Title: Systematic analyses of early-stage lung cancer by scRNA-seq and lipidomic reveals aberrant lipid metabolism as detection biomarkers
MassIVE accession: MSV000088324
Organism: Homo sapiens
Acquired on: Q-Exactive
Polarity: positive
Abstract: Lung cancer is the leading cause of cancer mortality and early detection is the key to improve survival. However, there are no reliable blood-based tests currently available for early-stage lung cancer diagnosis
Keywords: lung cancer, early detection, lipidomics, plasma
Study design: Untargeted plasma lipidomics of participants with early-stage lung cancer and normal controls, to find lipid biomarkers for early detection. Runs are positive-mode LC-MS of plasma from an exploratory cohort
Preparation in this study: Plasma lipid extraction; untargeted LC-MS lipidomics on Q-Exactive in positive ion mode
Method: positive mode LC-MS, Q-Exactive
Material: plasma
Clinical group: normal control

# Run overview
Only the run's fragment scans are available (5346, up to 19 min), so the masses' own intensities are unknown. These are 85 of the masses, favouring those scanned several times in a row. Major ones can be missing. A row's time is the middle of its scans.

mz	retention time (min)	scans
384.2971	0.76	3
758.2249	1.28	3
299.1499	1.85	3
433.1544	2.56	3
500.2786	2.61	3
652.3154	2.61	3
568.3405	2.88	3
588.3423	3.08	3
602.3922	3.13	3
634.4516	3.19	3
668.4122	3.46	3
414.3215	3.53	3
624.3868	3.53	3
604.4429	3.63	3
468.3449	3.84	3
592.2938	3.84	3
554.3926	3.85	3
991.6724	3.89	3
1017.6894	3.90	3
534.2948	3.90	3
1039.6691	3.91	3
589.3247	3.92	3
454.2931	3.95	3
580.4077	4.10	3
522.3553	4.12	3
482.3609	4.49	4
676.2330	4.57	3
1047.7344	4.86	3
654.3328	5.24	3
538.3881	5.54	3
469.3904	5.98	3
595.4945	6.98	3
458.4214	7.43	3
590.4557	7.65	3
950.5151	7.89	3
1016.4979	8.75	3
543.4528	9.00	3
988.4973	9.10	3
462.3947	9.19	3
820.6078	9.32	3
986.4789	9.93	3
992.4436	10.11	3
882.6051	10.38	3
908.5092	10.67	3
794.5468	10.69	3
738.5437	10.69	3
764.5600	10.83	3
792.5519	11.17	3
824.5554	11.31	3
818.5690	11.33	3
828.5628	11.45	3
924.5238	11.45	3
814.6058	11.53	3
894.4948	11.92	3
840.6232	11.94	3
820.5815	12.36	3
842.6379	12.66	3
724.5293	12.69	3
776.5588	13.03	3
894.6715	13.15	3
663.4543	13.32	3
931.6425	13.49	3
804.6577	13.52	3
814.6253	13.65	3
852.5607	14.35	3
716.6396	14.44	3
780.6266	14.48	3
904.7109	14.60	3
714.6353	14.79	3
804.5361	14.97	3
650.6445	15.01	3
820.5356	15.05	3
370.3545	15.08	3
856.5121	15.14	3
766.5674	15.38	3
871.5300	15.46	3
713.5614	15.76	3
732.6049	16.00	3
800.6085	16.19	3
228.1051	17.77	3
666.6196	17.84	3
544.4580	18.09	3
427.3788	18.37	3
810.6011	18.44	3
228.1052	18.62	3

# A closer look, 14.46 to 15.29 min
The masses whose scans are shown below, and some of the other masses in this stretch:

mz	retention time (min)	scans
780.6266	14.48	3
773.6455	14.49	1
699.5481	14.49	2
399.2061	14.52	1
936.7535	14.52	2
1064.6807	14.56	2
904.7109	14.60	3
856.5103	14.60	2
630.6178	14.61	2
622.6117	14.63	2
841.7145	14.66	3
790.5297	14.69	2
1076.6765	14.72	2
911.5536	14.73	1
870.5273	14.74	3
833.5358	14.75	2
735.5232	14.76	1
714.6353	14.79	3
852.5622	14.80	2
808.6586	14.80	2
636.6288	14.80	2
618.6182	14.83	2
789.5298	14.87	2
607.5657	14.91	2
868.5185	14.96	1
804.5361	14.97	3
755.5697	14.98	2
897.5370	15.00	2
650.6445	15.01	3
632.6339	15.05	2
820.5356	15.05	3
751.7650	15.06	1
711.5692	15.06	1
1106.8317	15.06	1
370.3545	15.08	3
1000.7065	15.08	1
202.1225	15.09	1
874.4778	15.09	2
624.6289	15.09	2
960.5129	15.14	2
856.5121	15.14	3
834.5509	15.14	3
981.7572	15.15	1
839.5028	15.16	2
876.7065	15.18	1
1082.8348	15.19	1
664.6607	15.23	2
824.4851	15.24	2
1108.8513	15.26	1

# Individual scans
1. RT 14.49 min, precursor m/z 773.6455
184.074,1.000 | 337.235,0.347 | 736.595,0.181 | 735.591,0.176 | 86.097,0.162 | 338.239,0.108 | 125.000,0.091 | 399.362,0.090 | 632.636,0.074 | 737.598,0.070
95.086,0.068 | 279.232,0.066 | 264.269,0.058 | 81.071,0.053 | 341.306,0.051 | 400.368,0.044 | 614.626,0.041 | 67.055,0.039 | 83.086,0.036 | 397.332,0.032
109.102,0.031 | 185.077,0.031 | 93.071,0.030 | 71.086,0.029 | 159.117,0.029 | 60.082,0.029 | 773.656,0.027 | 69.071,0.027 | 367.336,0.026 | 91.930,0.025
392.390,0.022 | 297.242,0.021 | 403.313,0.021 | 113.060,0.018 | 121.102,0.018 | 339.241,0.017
C44H90N2O6P+; most likely C44H89N2O6P as [M+H]+. No structure assigned.
Assigned peaks: 81.071 C6H9+; 86.097 C5H12N+; 95.086 C7H11+; 125.000 C2H6O4P+; 264.269 C18H34N+; 279.232 C18H31O2+; 341.306 C21H41O3+; 614.626 C42H80NO+; 632.636 C42H82NO2+ (loss of C2H8NO4P); 773.656 precursor

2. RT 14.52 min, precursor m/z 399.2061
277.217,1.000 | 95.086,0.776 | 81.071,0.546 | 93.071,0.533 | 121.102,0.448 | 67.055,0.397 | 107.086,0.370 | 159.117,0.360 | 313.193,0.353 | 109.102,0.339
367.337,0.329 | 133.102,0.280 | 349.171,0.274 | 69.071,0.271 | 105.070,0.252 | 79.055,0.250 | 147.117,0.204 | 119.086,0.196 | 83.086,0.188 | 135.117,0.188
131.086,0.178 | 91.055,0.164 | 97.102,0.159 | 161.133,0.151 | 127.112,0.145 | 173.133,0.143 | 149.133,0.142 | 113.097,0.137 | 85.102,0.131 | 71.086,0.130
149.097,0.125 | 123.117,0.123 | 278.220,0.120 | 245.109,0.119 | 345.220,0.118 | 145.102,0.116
Fragments with one fitting formula: 161.133 C12H17+, 159.117 C12H15+, 149.133 C11H17+, 147.117 C11H15+, 145.102 C11H13+, 135.117 C10H15+, 133.102 C10H13+, 131.086 C10H11+, 123.117 C9H15+, 121.102 C9H13+, 119.086 C9H11+, 109.102 C8H13+, 107.086 C8H11+, 105.070 C8H9+, 97.102 C7H13+, 95.086 C7H11+, 93.071 C7H9+, 91.055 C7H7+, 85.102 C6H13+, 83.086 C6H11+, 81.071 C6H9+, 79.055 C6H7+, 71.086 C5H11+, 69.071 C5H9+, 67.055 C5H7+. Commonly read as 91.055 (benzyl or tropylium), though other structures fit. No formula scored well. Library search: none.

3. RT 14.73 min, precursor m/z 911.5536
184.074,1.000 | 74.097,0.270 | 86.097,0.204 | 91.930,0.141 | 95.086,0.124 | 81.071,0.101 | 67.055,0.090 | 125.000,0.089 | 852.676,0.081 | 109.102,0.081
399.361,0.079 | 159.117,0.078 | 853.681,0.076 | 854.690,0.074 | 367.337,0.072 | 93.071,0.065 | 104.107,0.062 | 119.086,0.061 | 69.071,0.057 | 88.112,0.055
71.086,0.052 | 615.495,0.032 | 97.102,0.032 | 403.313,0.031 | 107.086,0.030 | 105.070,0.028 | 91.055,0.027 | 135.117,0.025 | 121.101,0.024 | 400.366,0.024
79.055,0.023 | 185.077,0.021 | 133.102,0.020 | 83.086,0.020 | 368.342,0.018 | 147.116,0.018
Fragments with one fitting formula: 119.086 C9H11+, 109.102 C8H13+, 104.107 C5H14NO+, 95.086 C7H11+, 93.071 C7H9+, 88.112 C5H14N+, 86.097 C5H12N+, 81.071 C6H9+, 74.097 C4H12N+, 71.086 C5H11+, 69.071 C5H9+, 67.055 C5H7+. No formula scored well. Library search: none.

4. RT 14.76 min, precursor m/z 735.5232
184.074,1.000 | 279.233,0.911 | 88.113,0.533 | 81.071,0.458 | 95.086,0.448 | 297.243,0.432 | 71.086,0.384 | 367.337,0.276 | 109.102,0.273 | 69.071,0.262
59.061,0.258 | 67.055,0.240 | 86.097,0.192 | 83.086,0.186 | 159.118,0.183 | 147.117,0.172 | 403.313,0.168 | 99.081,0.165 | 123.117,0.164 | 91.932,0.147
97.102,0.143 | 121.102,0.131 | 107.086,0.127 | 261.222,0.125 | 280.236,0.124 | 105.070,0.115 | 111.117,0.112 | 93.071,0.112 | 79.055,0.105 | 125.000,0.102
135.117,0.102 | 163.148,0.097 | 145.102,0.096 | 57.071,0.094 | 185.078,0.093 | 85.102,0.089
Fragments with one fitting formula: 159.118 C12H15+, 145.102 C11H13+, 135.117 C10H15+, 123.117 C9H15+, 121.102 C9H13+, 111.117 C8H15+, 109.102 C8H13+, 107.086 C8H11+, 105.070 C8H9+, 97.102 C7H13+, 95.086 C7H11+, 93.071 C7H9+, 88.113 C5H14N+, 86.097 C5H12N+, 85.102 C6H13+, 83.086 C6H11+, 81.071 C6H9+, 79.055 C6H7+, 71.086 C5H11+, 69.071 C5H9+, 67.055 C5H7+, 59.061 C2H7N2+, 57.071 C4H9+. No formula scored well. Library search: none.

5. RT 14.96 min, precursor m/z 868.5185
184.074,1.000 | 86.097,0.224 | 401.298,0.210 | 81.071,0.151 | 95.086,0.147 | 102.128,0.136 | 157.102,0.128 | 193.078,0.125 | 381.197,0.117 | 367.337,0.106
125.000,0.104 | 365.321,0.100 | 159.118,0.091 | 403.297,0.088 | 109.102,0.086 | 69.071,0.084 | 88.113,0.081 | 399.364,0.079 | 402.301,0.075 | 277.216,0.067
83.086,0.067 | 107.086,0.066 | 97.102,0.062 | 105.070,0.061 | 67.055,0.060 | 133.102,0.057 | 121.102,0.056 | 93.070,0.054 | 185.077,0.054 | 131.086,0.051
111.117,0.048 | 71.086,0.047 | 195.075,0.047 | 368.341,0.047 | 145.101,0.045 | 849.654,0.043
Fragments with one fitting formula: 159.118 C12H15+, 157.102 C12H13+, 133.102 C10H13+, 131.086 C10H11+, 121.102 C9H13+, 109.102 C8H13+, 107.086 C8H11+, 105.070 C8H9+, 102.128 C6H16N+, 97.102 C7H13+, 95.086 C7H11+, 93.070 C7H9+, 88.113 C5H14N+, 86.097 C5H12N+, 83.086 C6H11+, 81.071 C6H9+, 69.071 C5H9+, 67.055 C5H7+. No formula scored well. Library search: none.

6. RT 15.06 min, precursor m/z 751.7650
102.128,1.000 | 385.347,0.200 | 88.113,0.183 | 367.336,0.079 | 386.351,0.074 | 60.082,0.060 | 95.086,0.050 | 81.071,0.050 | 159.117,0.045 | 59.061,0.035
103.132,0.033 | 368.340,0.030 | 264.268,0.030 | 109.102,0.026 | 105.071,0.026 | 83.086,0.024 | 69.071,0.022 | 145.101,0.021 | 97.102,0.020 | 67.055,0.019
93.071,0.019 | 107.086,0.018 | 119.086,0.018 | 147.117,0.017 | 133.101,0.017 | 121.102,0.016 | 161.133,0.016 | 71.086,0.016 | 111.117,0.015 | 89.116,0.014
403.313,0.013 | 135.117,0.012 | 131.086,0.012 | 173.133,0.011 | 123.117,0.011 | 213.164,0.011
Fragments with one fitting formula: 102.128 C6H16N+, 95.086 C7H11+, 88.113 C5H14N+, 60.082 C3H10N+. Candidate ion formulas, none certain: C48H99N2O3+, score 0.24. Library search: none.

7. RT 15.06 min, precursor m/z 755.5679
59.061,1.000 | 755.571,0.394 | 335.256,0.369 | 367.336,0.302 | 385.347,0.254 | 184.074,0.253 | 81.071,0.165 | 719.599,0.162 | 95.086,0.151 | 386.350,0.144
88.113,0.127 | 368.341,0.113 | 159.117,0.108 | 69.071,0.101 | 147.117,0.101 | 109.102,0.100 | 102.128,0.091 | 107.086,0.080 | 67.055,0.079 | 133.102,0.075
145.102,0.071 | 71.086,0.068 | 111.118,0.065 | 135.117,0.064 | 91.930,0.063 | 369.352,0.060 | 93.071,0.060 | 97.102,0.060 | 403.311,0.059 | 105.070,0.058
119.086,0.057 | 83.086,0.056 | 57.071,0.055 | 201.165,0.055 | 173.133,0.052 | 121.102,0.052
Tentative composition C49H80KO3+. Another ion of the same compound would help confirm this.

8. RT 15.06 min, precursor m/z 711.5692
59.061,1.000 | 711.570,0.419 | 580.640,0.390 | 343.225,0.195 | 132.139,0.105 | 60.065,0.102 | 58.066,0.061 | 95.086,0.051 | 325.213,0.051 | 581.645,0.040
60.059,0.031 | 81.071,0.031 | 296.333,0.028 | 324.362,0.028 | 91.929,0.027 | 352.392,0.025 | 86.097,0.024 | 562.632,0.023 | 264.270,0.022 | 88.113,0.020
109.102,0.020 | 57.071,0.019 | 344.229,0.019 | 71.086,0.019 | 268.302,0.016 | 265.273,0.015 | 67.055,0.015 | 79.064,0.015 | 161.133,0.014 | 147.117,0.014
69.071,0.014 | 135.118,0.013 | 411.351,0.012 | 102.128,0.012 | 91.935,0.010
Tentative composition C47H76NaO3+. This scan alone may not settle the call. Some main peaks are unassigned, so the spectrum may be mixed.

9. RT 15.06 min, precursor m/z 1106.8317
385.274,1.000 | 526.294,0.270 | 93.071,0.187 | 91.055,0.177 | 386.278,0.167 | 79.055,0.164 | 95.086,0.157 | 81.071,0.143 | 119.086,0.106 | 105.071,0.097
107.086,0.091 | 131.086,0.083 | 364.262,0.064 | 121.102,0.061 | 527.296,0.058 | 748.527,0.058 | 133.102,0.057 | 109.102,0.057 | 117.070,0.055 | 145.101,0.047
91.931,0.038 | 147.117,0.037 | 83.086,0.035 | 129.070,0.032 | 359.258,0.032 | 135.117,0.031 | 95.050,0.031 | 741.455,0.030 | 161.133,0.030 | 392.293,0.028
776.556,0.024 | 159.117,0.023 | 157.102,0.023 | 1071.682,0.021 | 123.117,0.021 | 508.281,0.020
Fragments with one fitting formula: 133.102 C10H13+, 131.086 C10H11+, 121.102 C9H13+, 119.086 C9H11+, 117.070 C9H9+, 109.102 C8H13+, 107.086 C8H11+, 105.071 C8H9+, 95.086 C7H11+, 93.071 C7H9+, 91.055 C7H7+, 81.071 C6H9+, 79.055 C6H7+. Commonly read as 91.055 (benzyl or tropylium), though other structures fit. No formula scored well. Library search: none.

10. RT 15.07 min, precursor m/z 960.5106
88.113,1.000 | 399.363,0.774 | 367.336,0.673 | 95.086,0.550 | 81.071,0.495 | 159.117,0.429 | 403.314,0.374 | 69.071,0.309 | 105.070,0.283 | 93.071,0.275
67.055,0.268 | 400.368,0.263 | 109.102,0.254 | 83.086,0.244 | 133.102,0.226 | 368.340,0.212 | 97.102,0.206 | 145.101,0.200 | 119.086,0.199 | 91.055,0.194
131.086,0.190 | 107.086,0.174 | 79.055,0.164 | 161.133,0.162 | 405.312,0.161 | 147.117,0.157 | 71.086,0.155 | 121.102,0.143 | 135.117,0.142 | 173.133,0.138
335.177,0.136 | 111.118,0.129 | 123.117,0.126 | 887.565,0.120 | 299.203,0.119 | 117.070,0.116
Fragments with one fitting formula: 173.133 C13H17+, 147.117 C11H15+, 133.102 C10H13+, 131.086 C10H11+, 123.117 C9H15+, 121.102 C9H13+, 119.086 C9H11+, 117.070 C9H9+, 111.118 C8H15+, 109.102 C8H13+, 107.086 C8H11+, 105.070 C8H9+, 97.102 C7H13+, 95.086 C7H11+, 93.071 C7H9+, 91.055 C7H7+, 88.113 C5H14N+, 83.086 C6H11+, 81.071 C6H9+, 79.055 C6H7+, 71.086 C5H11+, 69.071 C5H9+, 67.055 C5H7+. Commonly read as 91.055 (benzyl or tropylium), though other structures fit. No formula scored well. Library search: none.

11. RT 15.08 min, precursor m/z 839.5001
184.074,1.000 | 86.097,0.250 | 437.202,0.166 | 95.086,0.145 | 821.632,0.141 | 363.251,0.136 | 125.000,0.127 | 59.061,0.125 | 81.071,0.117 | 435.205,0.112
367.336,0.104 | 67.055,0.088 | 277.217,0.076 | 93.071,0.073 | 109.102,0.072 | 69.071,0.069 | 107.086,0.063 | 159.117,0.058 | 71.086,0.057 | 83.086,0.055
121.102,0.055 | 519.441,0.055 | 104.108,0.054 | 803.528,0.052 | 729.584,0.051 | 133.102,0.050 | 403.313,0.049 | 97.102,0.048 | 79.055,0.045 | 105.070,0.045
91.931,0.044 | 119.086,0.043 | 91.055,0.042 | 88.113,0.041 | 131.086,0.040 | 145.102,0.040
Fragments with one fitting formula: 159.117 C12H15+, 121.102 C9H13+, 109.102 C8H13+, 107.086 C8H11+, 104.108 C5H14NO+, 95.086 C7H11+, 93.071 C7H9+, 86.097 C5H12N+, 83.086 C6H11+, 81.071 C6H9+, 71.086 C5H11+, 69.071 C5H9+, 67.055 C5H7+, 59.061 C2H7N2+. No formula scored well. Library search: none.

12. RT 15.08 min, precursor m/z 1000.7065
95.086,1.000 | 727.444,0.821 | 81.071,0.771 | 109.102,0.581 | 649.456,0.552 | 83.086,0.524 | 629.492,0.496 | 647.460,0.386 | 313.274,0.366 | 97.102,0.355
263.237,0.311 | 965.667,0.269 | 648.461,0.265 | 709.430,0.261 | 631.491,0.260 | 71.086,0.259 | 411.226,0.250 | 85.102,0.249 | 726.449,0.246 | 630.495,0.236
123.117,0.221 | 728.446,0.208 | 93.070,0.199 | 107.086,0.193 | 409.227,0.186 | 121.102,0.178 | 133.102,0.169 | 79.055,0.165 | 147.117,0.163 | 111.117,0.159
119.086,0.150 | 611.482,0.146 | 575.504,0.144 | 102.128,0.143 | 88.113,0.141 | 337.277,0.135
Fragments with one fitting formula: 147.117 C11H15+, 133.102 C10H13+, 123.117 C9H15+, 121.102 C9H13+, 119.086 C9H11+, 111.117 C8H15+, 109.102 C8H13+, 107.086 C8H11+, 102.128 C6H16N+, 97.102 C7H13+, 95.086 C7H11+, 93.070 C7H9+, 88.113 C5H14N+, 85.102 C6H13+, 83.086 C6H11+, 81.071 C6H9+, 79.055 C6H7+, 71.086 C5H11+. No formula scored well. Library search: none.

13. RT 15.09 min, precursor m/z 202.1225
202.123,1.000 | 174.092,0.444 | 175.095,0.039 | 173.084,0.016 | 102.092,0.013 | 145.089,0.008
Tentatively 6-ethoxy-2,4-dimethylquinoline, CCOc1ccc2nc(C)cc(C)c2c1 (C13H15NO, [M+H]+).
Assigned peaks: 174.092 C11H12NO+ (loss of C2H4); 202.123 precursor
Structure candidates for C13H15NO [M+H]+, most likely first: 6-ethoxy-2,4-dimethylquinoline, CCOc1ccc2nc(C)cc(C)c2c1: 66%; other: 34%

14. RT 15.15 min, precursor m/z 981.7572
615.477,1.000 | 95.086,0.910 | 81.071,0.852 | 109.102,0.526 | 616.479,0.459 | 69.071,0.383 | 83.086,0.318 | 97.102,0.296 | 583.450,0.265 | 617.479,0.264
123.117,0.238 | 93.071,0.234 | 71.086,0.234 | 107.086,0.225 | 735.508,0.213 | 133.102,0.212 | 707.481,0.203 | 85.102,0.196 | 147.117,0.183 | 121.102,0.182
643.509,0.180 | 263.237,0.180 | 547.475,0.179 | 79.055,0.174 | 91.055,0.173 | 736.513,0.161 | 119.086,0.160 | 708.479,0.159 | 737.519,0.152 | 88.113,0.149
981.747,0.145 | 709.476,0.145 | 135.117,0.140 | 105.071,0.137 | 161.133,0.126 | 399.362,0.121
Fragments with one fitting formula: 147.117 C11H15+, 135.117 C10H15+, 133.102 C10H13+, 123.117 C9H15+, 121.102 C9H13+, 119.086 C9H11+, 109.102 C8H13+, 107.086 C8H11+, 105.071 C8H9+, 97.102 C7H13+, 95.086 C7H11+, 93.071 C7H9+, 91.055 C7H7+, 88.113 C5H14N+, 85.102 C6H13+, 83.086 C6H11+, 81.071 C6H9+, 79.055 C6H7+, 71.086 C5H11+, 69.071 C5H9+. Commonly read as 91.055 (benzyl or tropylium), though other structures fit. No formula scored well. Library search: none.

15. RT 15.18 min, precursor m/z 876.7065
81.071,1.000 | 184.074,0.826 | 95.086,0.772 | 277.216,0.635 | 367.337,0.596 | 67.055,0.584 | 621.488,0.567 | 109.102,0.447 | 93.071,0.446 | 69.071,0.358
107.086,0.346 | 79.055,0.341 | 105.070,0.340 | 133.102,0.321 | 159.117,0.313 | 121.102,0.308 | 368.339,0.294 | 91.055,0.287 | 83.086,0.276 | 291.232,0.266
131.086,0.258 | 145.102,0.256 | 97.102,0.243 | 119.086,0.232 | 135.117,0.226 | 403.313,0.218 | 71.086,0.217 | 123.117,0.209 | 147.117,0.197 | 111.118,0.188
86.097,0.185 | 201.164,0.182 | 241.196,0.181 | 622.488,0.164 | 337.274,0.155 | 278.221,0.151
Fragments with one fitting formula: 147.117 C11H15+, 145.102 C11H13+, 135.117 C10H15+, 133.102 C10H13+, 131.086 C10H11+, 123.117 C9H15+, 121.102 C9H13+, 119.086 C9H11+, 111.118 C8H15+, 109.102 C8H13+, 107.086 C8H11+, 105.070 C8H9+, 97.102 C7H13+, 95.086 C7H11+, 93.071 C7H9+, 91.055 C7H7+, 86.097 C5H12N+, 83.086 C6H11+, 81.071 C6H9+, 79.055 C6H7+, 71.086 C5H11+, 69.071 C5H9+, 67.055 C5H7+. Commonly read as 91.055 (benzyl or tropylium), though other structures fit. No formula scored well. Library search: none.

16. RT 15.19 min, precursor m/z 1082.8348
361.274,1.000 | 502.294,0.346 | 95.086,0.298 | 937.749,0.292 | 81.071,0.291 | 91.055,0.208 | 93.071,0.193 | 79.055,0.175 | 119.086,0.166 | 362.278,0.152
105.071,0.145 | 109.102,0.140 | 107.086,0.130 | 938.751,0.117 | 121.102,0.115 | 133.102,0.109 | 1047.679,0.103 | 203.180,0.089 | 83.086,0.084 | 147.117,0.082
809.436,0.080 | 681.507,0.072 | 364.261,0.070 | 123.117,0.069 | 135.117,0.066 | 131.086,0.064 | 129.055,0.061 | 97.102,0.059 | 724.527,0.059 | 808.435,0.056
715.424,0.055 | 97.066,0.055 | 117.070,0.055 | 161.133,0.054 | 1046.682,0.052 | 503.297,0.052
Fragments with one fitting formula: 161.133 C12H17+, 147.117 C11H15+, 135.117 C10H15+, 133.102 C10H13+, 131.086 C10H11+, 123.117 C9H15+, 121.102 C9H13+, 119.086 C9H11+, 117.070 C9H9+, 109.102 C8H13+, 107.086 C8H11+, 105.071 C8H9+, 97.102 C7H13+, 95.086 C7H11+, 93.071 C7H9+, 91.055 C7H7+, 83.086 C6H11+, 81.071 C6H9+, 79.055 C6H7+. Commonly read as 91.055 (benzyl or tropylium), though other structures fit. No formula scored well. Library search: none.

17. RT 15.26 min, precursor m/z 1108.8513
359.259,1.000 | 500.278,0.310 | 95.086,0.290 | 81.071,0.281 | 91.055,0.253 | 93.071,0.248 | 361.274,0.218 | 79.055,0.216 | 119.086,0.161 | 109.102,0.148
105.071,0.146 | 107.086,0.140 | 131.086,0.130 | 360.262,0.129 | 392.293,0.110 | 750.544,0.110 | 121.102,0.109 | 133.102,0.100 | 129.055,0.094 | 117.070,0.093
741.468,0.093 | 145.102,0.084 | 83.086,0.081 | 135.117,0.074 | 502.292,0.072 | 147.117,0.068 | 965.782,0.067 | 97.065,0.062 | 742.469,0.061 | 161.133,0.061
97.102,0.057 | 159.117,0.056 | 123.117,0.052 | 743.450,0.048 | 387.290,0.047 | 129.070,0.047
Fragments with one fitting formula: 147.117 C11H15+, 145.102 C11H13+, 135.117 C10H15+, 133.102 C10H13+, 131.086 C10H11+, 123.117 C9H15+, 121.102 C9H13+, 119.086 C9H11+, 117.070 C9H9+, 109.102 C8H13+, 107.086 C8H11+, 105.071 C8H9+, 97.102 C7H13+, 95.086 C7H11+, 93.071 C7H9+, 91.055 C7H7+, 83.086 C6H11+, 81.071 C6H9+, 79.055 C6H7+. Commonly read as 91.055 (benzyl or tropylium), though other structures fit. No formula scored well. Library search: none.

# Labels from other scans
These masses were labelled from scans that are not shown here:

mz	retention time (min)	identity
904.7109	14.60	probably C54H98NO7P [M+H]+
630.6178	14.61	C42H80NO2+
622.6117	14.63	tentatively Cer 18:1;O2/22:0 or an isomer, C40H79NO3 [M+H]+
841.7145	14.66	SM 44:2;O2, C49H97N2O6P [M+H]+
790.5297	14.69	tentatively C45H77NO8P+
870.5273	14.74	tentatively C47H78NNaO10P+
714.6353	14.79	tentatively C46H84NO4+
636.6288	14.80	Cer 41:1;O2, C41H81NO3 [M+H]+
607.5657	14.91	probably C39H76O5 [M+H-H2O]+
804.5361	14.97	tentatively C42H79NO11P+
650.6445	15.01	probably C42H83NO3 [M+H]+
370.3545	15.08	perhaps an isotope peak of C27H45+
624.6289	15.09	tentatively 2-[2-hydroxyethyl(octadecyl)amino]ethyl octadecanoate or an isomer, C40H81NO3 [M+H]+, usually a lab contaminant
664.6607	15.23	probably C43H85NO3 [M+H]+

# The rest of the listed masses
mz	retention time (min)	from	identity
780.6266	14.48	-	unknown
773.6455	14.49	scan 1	probably C44H89N2O6P [M+H]+
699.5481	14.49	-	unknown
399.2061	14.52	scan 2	unknown
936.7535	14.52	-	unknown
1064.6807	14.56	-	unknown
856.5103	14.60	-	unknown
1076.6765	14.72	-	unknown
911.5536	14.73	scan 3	unknown
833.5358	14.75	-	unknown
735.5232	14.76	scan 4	unknown
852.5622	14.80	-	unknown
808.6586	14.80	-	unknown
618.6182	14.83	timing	probably [M+H-H2O]+ of the molecule that gives 636.6288 (Cer 41:1;O2)
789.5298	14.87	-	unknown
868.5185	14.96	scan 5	unknown
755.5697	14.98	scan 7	tentatively C49H80KO3+
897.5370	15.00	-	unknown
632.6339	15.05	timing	probably [M+H-H2O]+ of the molecule that gives 650.6445 (C42H83NO3)
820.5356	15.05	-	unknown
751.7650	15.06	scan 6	unknown
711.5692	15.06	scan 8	tentatively C47H76NaO3+ (the spectrum may be mixed)
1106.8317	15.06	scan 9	unknown
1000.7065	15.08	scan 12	unknown
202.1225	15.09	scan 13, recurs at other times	tentatively 6-ethoxy-2,4-dimethylquinoline, C13H15NO [M+H]+ (perhaps background, or a peak's tail)
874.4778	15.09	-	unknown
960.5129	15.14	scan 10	unknown
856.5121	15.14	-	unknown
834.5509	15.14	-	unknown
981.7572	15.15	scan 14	unknown
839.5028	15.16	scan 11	unknown
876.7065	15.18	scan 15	unknown
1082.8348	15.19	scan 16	unknown
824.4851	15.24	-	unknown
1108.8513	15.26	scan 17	unknown

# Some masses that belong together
- At 14.80 min, 2 masses probably come from one molecule, Cer 41:1;O2 (C41H81NO3): 636.6288 [M+H]+ and 618.6182 [M+H-H2O]+.
- At 15.01 min, 2 masses probably come from one molecule, C42H83NO3: 650.6445 [M+H]+ and 632.6339 [M+H-H2O]+.